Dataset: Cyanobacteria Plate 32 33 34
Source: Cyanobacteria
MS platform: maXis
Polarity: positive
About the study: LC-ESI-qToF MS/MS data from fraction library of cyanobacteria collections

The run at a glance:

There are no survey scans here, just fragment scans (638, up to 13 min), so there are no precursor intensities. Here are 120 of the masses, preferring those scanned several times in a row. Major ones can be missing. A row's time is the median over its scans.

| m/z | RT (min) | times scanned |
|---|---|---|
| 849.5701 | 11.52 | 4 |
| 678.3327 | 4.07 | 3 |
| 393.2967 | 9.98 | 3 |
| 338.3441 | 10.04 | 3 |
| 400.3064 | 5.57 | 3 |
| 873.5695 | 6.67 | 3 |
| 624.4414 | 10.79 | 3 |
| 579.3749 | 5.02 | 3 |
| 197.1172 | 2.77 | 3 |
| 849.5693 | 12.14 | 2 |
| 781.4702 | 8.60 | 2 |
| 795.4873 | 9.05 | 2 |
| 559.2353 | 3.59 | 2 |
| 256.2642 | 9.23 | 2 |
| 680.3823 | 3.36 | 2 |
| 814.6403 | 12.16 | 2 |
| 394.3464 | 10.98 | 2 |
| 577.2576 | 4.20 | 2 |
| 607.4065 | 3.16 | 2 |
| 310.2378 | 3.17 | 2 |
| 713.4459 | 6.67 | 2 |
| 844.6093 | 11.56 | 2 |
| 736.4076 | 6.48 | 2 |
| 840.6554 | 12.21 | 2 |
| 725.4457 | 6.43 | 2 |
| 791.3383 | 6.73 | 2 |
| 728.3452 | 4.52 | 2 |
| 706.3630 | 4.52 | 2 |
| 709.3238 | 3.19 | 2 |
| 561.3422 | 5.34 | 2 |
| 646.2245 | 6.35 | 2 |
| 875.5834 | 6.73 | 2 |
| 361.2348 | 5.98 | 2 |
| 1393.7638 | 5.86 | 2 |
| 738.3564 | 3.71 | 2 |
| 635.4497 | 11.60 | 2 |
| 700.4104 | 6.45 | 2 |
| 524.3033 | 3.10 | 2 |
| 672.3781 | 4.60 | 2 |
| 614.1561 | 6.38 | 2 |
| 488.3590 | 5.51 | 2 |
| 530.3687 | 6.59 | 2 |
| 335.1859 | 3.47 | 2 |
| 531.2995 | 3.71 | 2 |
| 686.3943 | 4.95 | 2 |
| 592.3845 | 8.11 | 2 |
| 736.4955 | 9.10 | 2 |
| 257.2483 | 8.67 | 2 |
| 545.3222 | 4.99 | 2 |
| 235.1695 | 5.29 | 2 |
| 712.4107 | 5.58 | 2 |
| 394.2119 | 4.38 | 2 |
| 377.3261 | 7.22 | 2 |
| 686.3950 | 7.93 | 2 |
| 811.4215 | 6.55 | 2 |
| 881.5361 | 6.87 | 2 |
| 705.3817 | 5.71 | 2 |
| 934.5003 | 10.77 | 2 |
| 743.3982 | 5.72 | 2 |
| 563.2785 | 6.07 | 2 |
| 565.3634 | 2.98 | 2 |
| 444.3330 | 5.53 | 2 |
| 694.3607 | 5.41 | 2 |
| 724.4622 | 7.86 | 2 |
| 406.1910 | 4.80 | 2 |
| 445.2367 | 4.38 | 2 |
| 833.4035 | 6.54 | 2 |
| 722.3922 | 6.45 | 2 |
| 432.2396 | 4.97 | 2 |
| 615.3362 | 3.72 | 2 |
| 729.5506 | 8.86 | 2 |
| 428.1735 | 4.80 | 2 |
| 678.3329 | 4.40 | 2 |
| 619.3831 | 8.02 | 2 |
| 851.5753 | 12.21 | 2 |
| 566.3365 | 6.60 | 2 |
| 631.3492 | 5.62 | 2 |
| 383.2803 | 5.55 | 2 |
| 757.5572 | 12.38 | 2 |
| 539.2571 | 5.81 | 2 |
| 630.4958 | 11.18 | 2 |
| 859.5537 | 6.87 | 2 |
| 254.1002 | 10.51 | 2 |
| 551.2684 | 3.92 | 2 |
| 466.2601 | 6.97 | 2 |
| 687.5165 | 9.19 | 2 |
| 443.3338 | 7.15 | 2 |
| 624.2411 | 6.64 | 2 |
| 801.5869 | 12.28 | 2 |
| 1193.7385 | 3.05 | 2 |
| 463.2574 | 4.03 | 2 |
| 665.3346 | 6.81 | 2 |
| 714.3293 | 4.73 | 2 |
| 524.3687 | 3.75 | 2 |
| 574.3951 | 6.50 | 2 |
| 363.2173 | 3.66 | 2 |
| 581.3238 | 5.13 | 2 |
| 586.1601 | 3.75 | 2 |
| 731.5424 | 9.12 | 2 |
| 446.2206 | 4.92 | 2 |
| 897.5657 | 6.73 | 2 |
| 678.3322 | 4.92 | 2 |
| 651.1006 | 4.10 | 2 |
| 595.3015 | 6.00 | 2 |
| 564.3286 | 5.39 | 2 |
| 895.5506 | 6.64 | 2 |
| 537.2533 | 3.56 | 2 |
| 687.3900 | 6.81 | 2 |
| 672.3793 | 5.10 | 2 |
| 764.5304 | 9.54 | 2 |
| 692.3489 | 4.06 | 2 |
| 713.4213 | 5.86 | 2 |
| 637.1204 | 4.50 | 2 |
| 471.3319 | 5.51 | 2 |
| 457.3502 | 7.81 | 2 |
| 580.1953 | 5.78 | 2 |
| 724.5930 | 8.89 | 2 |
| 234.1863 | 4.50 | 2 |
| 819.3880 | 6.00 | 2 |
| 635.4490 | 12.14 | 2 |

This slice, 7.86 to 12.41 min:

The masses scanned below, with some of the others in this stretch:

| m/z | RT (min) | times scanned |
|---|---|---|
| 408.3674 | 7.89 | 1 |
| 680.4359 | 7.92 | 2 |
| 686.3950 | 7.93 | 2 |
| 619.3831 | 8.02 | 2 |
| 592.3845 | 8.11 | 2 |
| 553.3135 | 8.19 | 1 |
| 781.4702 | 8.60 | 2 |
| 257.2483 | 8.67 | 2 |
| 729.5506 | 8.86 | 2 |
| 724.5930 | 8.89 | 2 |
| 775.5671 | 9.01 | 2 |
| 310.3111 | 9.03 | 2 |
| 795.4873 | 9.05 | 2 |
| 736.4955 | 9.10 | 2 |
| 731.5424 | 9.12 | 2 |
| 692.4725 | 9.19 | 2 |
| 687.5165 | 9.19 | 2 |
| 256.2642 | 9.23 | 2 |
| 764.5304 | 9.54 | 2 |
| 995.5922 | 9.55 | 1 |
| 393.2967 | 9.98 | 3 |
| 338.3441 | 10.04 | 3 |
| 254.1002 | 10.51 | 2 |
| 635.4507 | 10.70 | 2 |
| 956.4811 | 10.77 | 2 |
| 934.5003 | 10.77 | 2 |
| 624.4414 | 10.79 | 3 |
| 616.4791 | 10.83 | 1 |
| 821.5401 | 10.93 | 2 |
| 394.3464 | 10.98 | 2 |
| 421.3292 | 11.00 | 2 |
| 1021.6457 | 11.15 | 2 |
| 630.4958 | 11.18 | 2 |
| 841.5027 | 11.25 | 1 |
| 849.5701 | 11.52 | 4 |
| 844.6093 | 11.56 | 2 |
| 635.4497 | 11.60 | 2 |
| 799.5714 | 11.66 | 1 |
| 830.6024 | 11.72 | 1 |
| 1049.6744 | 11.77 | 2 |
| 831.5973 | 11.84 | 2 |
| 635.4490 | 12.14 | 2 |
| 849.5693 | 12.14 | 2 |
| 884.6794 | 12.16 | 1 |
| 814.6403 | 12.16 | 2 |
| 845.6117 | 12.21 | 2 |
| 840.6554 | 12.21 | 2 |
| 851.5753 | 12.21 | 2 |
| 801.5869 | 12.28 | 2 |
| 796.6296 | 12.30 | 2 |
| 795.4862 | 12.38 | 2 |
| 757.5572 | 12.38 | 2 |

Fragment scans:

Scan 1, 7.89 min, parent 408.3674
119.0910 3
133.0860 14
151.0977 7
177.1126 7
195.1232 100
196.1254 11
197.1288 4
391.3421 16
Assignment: Likely formula C22H46O5 ([M+NH4]+, ion C22H50NO5+). Class: Organooxygen compounds.
Annotated peaks: m/z 391.3421 C22H47O5+ (loss of NH3) | m/z 195.1232 C8H19O5+
Ranked candidates for C22H46O5 [M+NH4]+: 2-[2-[2-(2-tetradecoxyethoxy)ethoxy]ethoxy]ethanol, CCCCCCCCCCCCCCOCCOCCOCCOCCO: 0.50 | not listed: 0.50

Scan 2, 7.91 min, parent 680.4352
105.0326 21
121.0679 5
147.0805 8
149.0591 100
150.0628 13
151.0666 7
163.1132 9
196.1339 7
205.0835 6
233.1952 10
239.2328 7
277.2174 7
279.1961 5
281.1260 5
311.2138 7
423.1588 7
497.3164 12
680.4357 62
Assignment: [M+NH4]+ of C37H58O10; best candidate, uncertain: CCCCCCCCc1ccc(OCCOCCOCCOCCOCCOCCOCCOCCOC(=O)c2ccccc2)cc1.
Annotated peaks: m/z 680.4357 C37H62NO10+ precursor | m/z 279.1961 C17H27O3+ | m/z 277.2174 C18H29O2+ | m/z 196.1339 C11H18NO2+ | m/z 149.0591 C9H9O2+ | m/z 147.0805 C10H11O+ | m/z 105.0326 C7H5O+
Ranked candidates for C37H58O10 [M+NH4]+: CCCCCCCCc1ccc(OCCOCCOCCOCCOCCOCCOCCOCCOC(=O)c2ccccc2)cc1: 0.64 | not listed: 0.36

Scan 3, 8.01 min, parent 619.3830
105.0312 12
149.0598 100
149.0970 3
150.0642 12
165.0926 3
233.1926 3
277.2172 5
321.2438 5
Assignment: [M+H]+ of C35H54O9; best candidate, uncertain: CCCCCCCCc1ccc(OCCOCCOCCOCCOCCOCCOCCOC(=O)c2ccccc2)cc1. Class: Benzene and substituted derivatives.
Annotated peaks: m/z 321.2438 C20H33O3+ | m/z 277.2172 C18H29O2+ | m/z 149.0598 C9H9O2+
Ranked candidates for C35H54O9 [M+H]+: CCCCCCCCc1ccc(OCCOCCOCCOCCOCCOCCOCCOC(=O)c2ccccc2)cc1: 0.62 | not listed: 0.38

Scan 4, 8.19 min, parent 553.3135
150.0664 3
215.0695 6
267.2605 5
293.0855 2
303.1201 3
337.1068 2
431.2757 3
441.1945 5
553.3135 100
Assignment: Likely formula C31H46O7 ([M+Na]+, ion C31H46NaO7+). Class: Benzene and substituted derivatives. Another ion of the same compound would help confirm this.
Annotated peaks: m/z 553.3135 C31H46NaO7+ precursor | m/z 431.2757 C24H40NaO5+ (loss of C7H6O2) | m/z 337.1068 C18H18NaO5+ | m/z 303.1201 C15H20NaO5+ | m/z 215.0695 C13H11O3+ | m/z 150.0664 C9H10O2+•

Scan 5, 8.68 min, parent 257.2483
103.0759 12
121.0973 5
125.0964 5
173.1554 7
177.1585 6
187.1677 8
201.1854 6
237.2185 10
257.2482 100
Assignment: Ion formula C16H33O2+; adduct and structure open. This scan alone may not settle the call.

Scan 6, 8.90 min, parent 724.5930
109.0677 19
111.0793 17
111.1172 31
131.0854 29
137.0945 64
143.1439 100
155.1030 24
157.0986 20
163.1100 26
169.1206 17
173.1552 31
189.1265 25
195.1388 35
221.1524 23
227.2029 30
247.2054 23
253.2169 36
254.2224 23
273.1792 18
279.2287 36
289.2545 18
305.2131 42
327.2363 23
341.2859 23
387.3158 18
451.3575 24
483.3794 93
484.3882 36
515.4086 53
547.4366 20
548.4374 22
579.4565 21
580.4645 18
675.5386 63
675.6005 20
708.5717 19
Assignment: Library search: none. No confident formula. Small ions: 143.1439 C9H19O+, 131.0854 C10H11+, 111.1172 C8H15+.

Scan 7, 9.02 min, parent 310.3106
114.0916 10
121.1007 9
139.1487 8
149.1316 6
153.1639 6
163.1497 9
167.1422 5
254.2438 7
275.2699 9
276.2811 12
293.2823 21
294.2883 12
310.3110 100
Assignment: Likely formula C20H39NO ([M+H]+, ion C20H40NO+).
Annotated peaks: m/z 310.3110 C20H40NO+ precursor | m/z 293.2823 C20H37O+ (loss of NH3) | m/z 167.1422 C11H19O+ (loss of C9H21N) | m/z 153.1639 C11H21+ (loss of C9H19NO) | m/z 149.1316 C11H17+ | m/z 139.1487 C10H19+ (loss of C10H21NO) | m/z 121.1007 C9H13+ | m/z 114.0916 C6H12NO+ (loss of C14H28)

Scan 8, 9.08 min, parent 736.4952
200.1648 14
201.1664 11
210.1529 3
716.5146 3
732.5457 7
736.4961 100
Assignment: Best ion formula, uncertain: C41H71NO8P+. This scan alone may not settle the call.

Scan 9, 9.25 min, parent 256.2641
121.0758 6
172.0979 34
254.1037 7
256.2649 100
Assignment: Best ion formula, uncertain: C16H34NO+.

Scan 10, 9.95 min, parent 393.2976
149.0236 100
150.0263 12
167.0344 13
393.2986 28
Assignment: Likely formula C22H42O4 ([M+Na]+, ion C22H42NaO4+).

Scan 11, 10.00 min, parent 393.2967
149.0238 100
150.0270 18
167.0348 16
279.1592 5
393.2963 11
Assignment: Likely formula C22H42O4 ([M+Na]+, ion C22H42NaO4+).

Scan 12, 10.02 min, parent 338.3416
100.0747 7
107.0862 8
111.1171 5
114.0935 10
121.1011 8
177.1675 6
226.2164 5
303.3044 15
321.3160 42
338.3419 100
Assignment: A weak lead: FA 22:1 amide, C22H43NO, [M+H]+.
Annotated peaks: m/z 338.3419 C22H44NO+ precursor | m/z 321.3160 C22H41O+ (loss of NH3) | m/z 303.3044 C22H39+ (loss of H2O + NH3) | m/z 226.2164 C14H28NO+ (loss of C8H16) | m/z 121.1011 C9H13+ | m/z 111.1171 C8H15+ | m/z 107.0862 C8H11+ | m/z 100.0747 C5H10NO+

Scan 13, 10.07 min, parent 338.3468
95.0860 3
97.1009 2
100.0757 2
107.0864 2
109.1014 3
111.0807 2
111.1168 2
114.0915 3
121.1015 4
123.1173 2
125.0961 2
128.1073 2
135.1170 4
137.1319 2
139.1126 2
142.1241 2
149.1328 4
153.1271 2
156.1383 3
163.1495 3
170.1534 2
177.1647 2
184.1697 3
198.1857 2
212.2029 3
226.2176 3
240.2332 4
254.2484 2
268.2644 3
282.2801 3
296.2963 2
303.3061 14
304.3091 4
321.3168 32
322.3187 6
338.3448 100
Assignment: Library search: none. No confident formula. Small ions: 135.1170 C10H15+, 128.1073 C7H14NO+, 123.1173 C9H15+, 121.1015 C9H13+, 111.1168 C8H15+, 109.1014 C8H13+, 107.0864 C8H11+, 97.1009 C7H13+, 95.0860 C7H11+.

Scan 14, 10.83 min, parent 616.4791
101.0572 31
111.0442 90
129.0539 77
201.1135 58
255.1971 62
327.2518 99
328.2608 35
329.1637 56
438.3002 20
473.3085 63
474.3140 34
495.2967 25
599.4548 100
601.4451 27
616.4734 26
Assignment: Ion formula C34H66NO8+; adduct and structure open. Class: Fatty Acyls.
Annotated peaks: m/z 616.4734 C34H66NO8+ precursor | m/z 599.4548 C34H63O8+ (loss of NH3) | m/z 473.3085 C25H45O8+ (loss of C9H21N) | m/z 327.2518 C19H35O4+ | m/z 255.1971 C15H27O3+ | m/z 201.1135 C13H15NO+• | m/z 129.0539 C6H9O3+ | m/z 111.0442 C6H7O2+

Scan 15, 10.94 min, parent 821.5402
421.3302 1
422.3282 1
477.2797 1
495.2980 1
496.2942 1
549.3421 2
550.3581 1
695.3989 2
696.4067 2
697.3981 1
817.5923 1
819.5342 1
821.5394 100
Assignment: Best ion formula, uncertain: C46H77O12+. Another ion of the same compound would help confirm this.
Annotated peaks: m/z 696.4067 C37H60O12+• | m/z 695.3989 C37H59O12+ (loss of C9H18) | m/z 549.3421 C31H49O8+ | m/z 495.2980 C27H43O8+ | m/z 421.3302 C26H45O4+

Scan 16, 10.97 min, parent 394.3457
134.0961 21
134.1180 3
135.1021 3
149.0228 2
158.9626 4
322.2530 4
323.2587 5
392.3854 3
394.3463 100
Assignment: [M+H]+ of C28H43N; best candidate, uncertain: DODPA, CC(C)(C)CC(C)(C)c1ccc(Nc2ccc(C(C)(C)CC(C)(C)C)cc2)cc1. Class: Benzene and substituted derivatives.
Annotated peaks: m/z 394.3463 C28H44N+ precursor | m/z 323.2587 C23H33N+• | m/z 322.2530 C23H32N+ (loss of C5H12) | m/z 134.0961 C9H12N+
Ranked candidates for C28H43N [M+H]+: DODPA, CC(C)(C)CC(C)(C)c1ccc(Nc2ccc(C(C)(C)CC(C)(C)C)cc2)cc1: 0.68 | CCCCCC(C)(C)c1ccc(Nc2ccc(C(C)(C)CCCCC)cc2)cc1: 0.12 | CCC(C)(C)C(C)(C)c1ccc(Nc2ccc(C(C)(C)C(C)(C)CC)cc2)cc1: 0.04 | not listed: 0.16

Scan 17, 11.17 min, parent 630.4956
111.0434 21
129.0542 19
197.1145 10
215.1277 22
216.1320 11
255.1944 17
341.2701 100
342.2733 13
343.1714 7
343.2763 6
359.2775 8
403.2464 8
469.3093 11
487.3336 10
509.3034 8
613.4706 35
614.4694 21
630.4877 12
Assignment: Likely formula C35H64O8 ([M+NH4]+, ion C35H68NO8+).
Annotated peaks: m/z 630.4877 C35H68NO8+ precursor | m/z 613.4706 C35H65O8+ (loss of NH3) | m/z 359.2775 C20H39O5+ | m/z 341.2701 C20H37O4+ | m/z 255.1944 C15H27O3+ | m/z 215.1277 C11H19O4+ | m/z 129.0542 C6H9O3+ | m/z 111.0434 C6H7O2+

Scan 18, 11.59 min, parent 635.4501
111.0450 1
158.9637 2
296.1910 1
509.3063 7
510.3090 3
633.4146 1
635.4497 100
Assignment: Likely formula C35H64O8 ([M+Na]+, ion C35H64NaO8+). Class: Fatty Acyls.
Annotated peaks: m/z 635.4497 C35H64NaO8+ precursor | m/z 509.3063 C26H46NaO8+ (loss of C9H18) | m/z 111.0450 C6H7O2+

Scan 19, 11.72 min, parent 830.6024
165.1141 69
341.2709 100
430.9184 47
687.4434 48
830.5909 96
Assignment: Best ion formula, uncertain: C45H84NO12+. This scan alone may not settle the call.
Annotated peaks: m/z 830.5909 C45H84NO12+ precursor | m/z 341.2709 C23H35NO+• | m/z 165.1141 C10H15NO+•

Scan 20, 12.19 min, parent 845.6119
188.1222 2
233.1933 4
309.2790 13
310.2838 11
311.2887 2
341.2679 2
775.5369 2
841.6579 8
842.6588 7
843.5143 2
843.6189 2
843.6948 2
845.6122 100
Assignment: Best ion formula, uncertain: C48H86NaO10+. Another ion of the same compound would help confirm this.

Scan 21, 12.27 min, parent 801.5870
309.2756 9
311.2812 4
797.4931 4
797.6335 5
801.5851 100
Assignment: Best ion formula, uncertain: C46H82NaO9+. Another ion of the same compound would help confirm this.

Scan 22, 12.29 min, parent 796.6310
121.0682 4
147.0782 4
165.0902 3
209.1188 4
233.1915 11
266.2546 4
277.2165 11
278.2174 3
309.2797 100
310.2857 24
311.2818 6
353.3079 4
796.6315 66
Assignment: Likely formula C46H82O9 ([M+NH4]+, ion C46H86NO9+).
Annotated peaks: m/z 796.6315 C46H86NO9+ precursor | m/z 309.2797 C20H37O2+ | m/z 277.2165 C18H29O2+
Ranked candidates for C46H82O9 [M+NH4]+: CCCCCCCCC=CCCCCCCCC(=O)OCCOCCOCCOCCOCCOCCOCCOc1ccc(CCCCCCCC)cc1 (in silico): 0.22 | not listed: 0.78

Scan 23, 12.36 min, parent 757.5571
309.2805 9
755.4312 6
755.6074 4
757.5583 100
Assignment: Best ion formula, uncertain: C44H78NaO8+. Another ion of the same compound would help confirm this.

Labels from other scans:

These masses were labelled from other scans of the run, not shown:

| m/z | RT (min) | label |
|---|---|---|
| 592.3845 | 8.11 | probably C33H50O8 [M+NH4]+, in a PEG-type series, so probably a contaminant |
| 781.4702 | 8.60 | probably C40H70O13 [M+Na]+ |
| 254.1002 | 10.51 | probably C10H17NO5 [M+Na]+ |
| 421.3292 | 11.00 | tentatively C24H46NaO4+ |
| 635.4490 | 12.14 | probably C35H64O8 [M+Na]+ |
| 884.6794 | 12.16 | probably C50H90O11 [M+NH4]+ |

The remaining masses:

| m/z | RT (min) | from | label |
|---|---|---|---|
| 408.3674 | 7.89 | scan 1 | probably C22H46O5 [M+NH4]+ |
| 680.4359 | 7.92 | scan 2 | tentatively CCCCCCCCc1ccc(OCCOCCOCCOCCOCCOCCOCCOCCOC(=O)c2ccccc2)cc1, C37H58O10 [M+NH4]+, usually a lab contaminant |
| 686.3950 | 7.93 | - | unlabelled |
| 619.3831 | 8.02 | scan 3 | tentatively CCCCCCCCc1ccc(OCCOCCOCCOCCOCCOCCOCCOC(=O)c2ccccc2)cc1, C35H54O9 [M+H]+, usually a lab contaminant |
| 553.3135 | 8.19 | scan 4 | probably C31H46O7 [M+Na]+ |
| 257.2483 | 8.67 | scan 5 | probably C16H33O2+ |
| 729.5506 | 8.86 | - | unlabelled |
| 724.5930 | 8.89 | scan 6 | unlabelled |
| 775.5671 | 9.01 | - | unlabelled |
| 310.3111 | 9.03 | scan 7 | probably C20H39NO [M+H]+ |
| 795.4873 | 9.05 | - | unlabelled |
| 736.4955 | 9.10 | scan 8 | tentatively C41H71NO8P+ |
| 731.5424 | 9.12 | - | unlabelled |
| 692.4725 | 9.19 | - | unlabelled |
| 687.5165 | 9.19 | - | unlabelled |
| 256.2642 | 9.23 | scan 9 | tentatively C16H34NO+ |
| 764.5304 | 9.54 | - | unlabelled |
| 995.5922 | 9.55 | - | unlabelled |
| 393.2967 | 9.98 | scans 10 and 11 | probably C22H42O4 [M+Na]+ |
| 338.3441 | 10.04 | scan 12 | tentatively FA 22:1 amide, C22H43NO [M+H]+, usually a lab contaminant |
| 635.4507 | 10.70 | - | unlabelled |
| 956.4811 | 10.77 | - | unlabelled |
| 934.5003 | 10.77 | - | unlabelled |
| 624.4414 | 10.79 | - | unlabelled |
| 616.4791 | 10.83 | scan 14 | C34H66NO8+ |
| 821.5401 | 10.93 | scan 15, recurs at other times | tentatively C46H77O12+ (perhaps background, or a peak's tail) |
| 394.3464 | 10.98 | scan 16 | tentatively DODPA, C28H43N [M+H]+, usually a lab contaminant |
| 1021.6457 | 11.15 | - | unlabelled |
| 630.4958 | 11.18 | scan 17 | probably C35H64O8 [M+NH4]+ |
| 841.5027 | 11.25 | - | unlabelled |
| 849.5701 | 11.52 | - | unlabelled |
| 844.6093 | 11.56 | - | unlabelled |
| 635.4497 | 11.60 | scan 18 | probably C35H64O8 [M+Na]+ |
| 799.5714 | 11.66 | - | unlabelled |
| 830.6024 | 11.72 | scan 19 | tentatively C45H84NO12+ |
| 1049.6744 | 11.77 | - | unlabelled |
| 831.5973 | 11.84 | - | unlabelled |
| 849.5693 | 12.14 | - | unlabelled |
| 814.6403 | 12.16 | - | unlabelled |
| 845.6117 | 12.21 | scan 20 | tentatively C48H86NaO10+ |
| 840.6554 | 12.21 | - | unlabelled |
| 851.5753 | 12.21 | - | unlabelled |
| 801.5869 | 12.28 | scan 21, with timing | probably [M+Na]+ of the molecule that gives 796.6296 (C46H82O9) |
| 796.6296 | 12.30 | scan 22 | probably C46H82O9 [M+NH4]+ |
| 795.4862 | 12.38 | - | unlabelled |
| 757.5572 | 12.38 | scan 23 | tentatively C44H78NaO8+ |

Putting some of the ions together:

- At 12.30 min, 2 masses probably come from one molecule, C46H82O9: 796.6296 [M+NH4]+ and 801.5869 [M+Na]+.